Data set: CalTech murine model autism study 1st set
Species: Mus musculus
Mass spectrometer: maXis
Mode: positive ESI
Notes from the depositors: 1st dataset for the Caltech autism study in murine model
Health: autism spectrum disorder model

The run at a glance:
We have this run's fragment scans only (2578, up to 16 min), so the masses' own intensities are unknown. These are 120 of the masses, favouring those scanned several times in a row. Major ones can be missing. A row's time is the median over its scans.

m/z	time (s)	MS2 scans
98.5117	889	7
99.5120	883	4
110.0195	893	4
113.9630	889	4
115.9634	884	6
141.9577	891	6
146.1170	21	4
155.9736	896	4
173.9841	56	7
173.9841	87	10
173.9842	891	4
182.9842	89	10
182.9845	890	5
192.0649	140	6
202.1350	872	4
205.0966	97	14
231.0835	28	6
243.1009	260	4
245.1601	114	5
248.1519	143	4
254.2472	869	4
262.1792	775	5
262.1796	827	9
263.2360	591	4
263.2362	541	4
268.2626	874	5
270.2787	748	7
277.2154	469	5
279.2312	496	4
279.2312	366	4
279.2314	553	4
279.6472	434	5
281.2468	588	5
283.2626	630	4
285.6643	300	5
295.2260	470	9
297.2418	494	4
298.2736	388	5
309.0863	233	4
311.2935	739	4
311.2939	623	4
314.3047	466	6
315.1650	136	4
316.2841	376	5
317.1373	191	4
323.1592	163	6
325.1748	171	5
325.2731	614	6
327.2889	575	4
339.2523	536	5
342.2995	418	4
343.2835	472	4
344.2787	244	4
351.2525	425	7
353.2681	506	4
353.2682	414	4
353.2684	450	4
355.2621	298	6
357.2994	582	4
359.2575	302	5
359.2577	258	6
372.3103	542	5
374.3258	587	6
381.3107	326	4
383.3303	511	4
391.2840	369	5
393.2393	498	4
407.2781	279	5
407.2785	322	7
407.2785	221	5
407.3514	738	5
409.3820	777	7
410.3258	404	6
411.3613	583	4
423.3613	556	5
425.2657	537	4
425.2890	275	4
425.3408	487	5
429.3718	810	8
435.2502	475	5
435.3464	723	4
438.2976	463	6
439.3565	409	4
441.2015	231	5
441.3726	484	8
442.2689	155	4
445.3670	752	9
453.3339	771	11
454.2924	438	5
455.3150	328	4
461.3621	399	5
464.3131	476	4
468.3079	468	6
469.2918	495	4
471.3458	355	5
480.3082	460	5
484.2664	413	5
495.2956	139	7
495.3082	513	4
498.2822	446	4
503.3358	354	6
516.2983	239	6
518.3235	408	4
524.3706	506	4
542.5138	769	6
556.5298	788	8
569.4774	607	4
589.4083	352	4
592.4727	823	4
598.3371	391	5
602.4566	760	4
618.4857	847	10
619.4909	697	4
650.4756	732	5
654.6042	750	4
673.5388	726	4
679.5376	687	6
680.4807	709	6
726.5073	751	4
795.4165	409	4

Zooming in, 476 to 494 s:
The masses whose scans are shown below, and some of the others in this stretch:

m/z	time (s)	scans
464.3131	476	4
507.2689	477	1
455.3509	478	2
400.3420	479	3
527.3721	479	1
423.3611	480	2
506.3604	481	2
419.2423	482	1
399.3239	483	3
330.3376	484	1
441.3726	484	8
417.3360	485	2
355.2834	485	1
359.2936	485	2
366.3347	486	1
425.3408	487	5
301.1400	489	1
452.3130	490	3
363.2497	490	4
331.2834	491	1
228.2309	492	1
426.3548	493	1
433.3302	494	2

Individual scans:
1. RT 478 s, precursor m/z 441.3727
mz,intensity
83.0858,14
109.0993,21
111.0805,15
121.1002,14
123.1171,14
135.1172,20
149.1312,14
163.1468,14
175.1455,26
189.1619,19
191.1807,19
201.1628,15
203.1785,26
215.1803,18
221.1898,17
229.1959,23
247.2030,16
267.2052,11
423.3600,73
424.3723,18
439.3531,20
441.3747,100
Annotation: Fragments with one fitting formula: 163.1468 C12H19+, 149.1312 C11H17+, 121.1002 C9H13+, 111.0805 C7H11O+, 83.0858 C6H11+.

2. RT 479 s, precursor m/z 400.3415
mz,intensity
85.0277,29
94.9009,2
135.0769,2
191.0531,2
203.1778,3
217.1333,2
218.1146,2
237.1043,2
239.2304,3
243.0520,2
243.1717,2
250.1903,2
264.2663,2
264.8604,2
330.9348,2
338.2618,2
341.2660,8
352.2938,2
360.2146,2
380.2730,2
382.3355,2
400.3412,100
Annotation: Assigned product ions: 341.2660 C20H37O4+, 203.1778 C15H23+, 85.0277 C4H5O2+. acylcarnitine; CAR 16:0; C23H45NO4; [M+H]+.

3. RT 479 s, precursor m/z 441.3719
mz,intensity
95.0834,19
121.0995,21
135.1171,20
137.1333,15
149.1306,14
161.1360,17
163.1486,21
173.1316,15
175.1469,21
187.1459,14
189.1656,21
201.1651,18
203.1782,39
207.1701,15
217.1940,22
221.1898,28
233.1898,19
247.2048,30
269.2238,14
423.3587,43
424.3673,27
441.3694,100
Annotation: Composition C30H49O2+; not identified further. This scan alone may not settle the call.

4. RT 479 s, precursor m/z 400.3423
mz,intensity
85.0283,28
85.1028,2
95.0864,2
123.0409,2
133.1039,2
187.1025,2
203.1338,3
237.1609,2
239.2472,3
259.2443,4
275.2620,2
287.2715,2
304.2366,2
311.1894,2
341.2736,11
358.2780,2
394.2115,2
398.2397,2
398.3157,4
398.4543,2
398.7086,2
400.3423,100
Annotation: Fragments: 287.2715 C21H35+, 85.0283 C4H5O2+. Best ion formula, uncertain: C23H46NO4+. Class: Fatty Acyls.

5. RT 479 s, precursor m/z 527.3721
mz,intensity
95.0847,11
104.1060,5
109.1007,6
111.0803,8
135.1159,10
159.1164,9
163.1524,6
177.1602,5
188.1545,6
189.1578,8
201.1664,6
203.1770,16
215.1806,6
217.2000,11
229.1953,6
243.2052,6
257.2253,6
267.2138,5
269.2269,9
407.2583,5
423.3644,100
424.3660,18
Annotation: Assigned ions: 159.1164 C12H15+, 135.1159 C10H15+, 111.0803 C7H11O+, 95.0847 C7H11+. Best ion formula, uncertain: C33H51O5+.

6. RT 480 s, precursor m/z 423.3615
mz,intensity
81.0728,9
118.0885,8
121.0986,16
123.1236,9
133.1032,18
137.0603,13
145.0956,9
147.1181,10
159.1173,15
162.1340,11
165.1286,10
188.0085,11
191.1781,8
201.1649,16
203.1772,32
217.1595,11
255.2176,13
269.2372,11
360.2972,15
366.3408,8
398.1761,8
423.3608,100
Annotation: Best ion formula, uncertain: C30H47O+. Another ion of the same compound would help confirm this.

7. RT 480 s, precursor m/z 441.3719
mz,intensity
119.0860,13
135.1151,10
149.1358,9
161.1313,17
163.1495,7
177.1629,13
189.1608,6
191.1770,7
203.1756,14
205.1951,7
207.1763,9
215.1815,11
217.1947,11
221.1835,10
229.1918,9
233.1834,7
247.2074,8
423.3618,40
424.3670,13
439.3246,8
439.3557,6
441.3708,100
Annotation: Fragment formulas: 423.3618 C30H47O+, 177.1629 C13H21+, 161.1313 C12H17+. Composition C30H49O2+; not identified further.

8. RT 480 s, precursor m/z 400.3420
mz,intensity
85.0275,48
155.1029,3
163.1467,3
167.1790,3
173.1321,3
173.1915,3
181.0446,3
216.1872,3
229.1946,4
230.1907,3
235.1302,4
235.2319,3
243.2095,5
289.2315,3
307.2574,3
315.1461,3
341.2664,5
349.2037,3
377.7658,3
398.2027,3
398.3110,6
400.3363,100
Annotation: Fragments with one fitting formula: 173.1321 C13H17+, 167.1790 C12H23+, 85.0275 C4H5O2+. Formula candidates: C23H46NO4+ 0.30.

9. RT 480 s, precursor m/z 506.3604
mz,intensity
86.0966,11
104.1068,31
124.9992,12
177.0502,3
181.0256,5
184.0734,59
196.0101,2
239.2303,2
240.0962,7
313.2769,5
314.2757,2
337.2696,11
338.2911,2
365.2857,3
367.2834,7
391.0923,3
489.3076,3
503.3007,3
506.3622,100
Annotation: Fragments with one fitting formula: 104.1068 C5H14NO+, 86.0966 C5H12N+. Possible markers: 104.1068 (choline).

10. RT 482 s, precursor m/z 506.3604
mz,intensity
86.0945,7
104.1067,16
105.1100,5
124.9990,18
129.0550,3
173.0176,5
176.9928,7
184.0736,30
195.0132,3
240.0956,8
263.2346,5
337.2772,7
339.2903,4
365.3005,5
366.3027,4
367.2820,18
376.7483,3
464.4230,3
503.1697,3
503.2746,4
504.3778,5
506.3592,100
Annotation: Fragments: 124.9990 C2H6O4P+, 104.1067 C5H14NO+. Composition C26H53NO6P+; not identified further.

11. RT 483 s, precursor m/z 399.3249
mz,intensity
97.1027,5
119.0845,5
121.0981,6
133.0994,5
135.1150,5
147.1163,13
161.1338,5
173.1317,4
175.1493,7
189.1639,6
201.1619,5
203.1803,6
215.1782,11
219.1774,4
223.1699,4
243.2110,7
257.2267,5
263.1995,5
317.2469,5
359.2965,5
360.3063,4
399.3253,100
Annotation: Peaks explained: 215.1782 C16H23+, 189.1639 C14H21+, 147.1163 C11H15+. Best ion formula, uncertain: C27H43O2+.

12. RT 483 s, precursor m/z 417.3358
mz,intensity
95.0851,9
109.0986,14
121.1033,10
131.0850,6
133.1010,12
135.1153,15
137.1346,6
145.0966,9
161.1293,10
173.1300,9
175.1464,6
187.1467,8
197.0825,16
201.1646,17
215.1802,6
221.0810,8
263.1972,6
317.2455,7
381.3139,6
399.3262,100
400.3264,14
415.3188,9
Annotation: Fragment formulas: 135.1153 C10H15+, 133.1010 C10H13+, 95.0851 C7H11+. Ion C27H45O3+, likely [M+H]+ of C27H44O3; structure open.

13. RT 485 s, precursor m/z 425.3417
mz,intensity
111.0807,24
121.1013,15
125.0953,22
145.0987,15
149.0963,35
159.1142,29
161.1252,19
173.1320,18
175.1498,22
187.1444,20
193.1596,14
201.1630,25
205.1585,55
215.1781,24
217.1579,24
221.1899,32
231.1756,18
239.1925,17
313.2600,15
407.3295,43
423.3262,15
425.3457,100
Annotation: Precursor loses H2O to 407.3295. Fragments with one fitting formula: 173.1320 C13H17+, 125.0953 C8H13O+.

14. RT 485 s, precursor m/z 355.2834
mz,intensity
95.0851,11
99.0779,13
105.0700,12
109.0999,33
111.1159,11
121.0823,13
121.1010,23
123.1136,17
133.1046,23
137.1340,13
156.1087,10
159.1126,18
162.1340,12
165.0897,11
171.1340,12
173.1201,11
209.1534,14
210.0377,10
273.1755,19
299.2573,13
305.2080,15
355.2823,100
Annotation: Assigned ions: 209.1534 C13H21O2+, 121.1010 C9H13+, 109.0999 C8H13+. Best ion formula, uncertain: C21H39O4+.

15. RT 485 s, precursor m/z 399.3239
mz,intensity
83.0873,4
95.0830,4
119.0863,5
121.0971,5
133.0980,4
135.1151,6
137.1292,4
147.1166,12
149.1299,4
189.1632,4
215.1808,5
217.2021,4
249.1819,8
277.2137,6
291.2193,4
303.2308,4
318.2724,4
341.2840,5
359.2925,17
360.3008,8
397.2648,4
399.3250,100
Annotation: Fragment formulas: 359.2925 C24H39O2+, 303.2308 C20H31O2+, 189.1632 C14H21+, 147.1166 C11H15+. Best ion formula, uncertain: C27H43O2+.

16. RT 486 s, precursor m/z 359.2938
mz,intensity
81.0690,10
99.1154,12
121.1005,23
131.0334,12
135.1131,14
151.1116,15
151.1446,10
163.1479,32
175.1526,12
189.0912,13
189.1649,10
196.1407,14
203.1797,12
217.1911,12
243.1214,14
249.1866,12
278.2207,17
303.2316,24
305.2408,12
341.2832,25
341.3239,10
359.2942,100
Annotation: Precursor loses H2O to 341.2832, C4H8 to 303.2316. Composition C24H39O2+; not identified further.

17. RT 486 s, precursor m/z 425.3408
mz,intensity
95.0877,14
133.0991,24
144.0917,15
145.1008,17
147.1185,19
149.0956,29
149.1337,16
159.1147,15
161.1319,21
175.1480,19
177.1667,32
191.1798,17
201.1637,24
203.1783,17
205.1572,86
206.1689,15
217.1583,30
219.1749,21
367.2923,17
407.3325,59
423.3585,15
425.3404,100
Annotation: Assigned ions: 217.1583 C15H21O+, 205.1572 C14H21O+. Composition C29H45O2+; not identified further.

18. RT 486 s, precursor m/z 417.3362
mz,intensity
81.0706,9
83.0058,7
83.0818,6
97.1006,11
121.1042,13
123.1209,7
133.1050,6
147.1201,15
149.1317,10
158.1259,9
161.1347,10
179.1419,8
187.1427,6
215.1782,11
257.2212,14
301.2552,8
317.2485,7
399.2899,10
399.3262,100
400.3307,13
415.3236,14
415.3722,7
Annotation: Fragments: 215.1782 C16H23+, 149.1317 C11H17+, 97.1006 C7H13+. Ion C27H45O3+, likely [M+H]+ of C27H44O3; structure open.

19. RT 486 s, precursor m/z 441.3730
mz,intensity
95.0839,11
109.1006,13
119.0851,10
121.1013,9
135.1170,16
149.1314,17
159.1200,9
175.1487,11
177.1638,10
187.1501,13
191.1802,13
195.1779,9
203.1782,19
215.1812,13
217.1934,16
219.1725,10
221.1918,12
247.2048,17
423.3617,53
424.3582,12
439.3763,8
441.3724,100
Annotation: Precursor loses H2O to 423.3617. Assigned ions: 423.3617 C30H47O+, 203.1782 C15H23+, 149.1314 C11H17+. Composition C30H49O2+; not identified further.

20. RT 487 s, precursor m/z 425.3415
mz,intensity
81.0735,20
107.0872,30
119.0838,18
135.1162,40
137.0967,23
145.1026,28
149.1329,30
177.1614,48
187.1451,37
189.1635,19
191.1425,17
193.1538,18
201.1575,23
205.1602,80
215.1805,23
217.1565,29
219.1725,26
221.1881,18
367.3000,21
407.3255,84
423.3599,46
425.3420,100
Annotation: Best ion formula, uncertain: C29H45O2+. This scan alone may not settle the call.

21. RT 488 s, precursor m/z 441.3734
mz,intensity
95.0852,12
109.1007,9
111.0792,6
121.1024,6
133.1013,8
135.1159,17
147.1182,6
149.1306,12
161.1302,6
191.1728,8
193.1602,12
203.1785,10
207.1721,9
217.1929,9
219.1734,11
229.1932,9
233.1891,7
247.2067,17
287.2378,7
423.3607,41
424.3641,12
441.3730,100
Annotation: Peaks explained: 423.3607 C30H47O+, 135.1159 C10H15+, 95.0852 C7H11+. [M+H]+ of C30H48O2; a weak lead is Soyaspongenol C, CC1(C)C=CC2(C)CCC3(C)C(=CCC4C5(C)CCC(O)C(C)(CO)C5CCC43C)C2C1 or something close to it.

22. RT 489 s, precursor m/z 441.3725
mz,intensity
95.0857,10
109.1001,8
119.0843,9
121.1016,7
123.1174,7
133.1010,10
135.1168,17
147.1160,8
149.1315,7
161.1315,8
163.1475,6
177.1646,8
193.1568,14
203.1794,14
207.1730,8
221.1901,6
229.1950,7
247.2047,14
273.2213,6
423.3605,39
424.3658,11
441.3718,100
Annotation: Assigned product ions: 423.3605 C30H47O+, 247.2047 C17H27O+, 203.1794 C15H23+, 135.1168 C10H15+, 133.1010 C10H13+, 95.0857 C7H11+. Composition C30H49O2+; not identified further. Class: Prenol lipids.

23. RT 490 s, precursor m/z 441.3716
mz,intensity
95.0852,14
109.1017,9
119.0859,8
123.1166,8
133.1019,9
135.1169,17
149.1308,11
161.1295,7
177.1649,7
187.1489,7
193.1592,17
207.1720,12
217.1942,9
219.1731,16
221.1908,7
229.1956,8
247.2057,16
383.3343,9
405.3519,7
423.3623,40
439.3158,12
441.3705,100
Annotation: Assigned ions: 219.1731 C15H23O+, 217.1942 C16H25+, 149.1308 C11H17+, 135.1169 C10H15+, 119.0859 C9H11+, 95.0852 C7H11+. Composition C30H49O2+; not identified further.

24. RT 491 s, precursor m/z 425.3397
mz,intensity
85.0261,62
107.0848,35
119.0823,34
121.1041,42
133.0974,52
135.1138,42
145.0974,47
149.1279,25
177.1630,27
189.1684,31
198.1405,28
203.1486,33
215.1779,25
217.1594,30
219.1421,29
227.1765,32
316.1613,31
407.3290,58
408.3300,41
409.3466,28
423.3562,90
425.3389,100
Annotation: Precursor loses H2O to 407.3290. Fragments: 407.3290 C29H43O+, 177.1630 C13H21+, 107.0848 C8H11+. Best ion formula, uncertain: C29H45O2+. Much of the strong signal is not assigned to this ion.

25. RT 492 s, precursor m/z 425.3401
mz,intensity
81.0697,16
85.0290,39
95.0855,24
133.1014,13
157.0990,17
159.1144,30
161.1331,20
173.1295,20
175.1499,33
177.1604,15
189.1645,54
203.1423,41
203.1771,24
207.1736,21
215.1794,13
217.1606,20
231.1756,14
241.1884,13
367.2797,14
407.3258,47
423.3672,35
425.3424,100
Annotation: Fragments with one fitting formula: 95.0855 C7H11+, 81.0697 C6H9+.

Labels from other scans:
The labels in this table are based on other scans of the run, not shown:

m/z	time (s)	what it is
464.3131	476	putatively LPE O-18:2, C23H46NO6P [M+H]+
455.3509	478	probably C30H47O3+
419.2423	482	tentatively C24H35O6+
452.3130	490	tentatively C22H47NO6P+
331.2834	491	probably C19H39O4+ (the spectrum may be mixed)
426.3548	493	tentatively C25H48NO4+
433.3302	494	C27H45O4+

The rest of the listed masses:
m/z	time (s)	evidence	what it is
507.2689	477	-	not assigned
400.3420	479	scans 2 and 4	CAR 16:0, C23H45NO4 [M+H]+
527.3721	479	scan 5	tentatively C33H51O5+
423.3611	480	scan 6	tentatively C30H47O+
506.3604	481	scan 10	probably C26H53NO6P+
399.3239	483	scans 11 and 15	tentatively C27H43O2+
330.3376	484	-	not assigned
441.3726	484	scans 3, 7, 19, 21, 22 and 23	tentatively Soyaspongenol C or an isomer, C30H48O2 [M+H]+
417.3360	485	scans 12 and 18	probably C27H44O3 [M+H]+
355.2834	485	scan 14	tentatively C21H39O4+
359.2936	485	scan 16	probably C24H39O2+
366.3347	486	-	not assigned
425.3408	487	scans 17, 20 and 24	probably C29H45O2+
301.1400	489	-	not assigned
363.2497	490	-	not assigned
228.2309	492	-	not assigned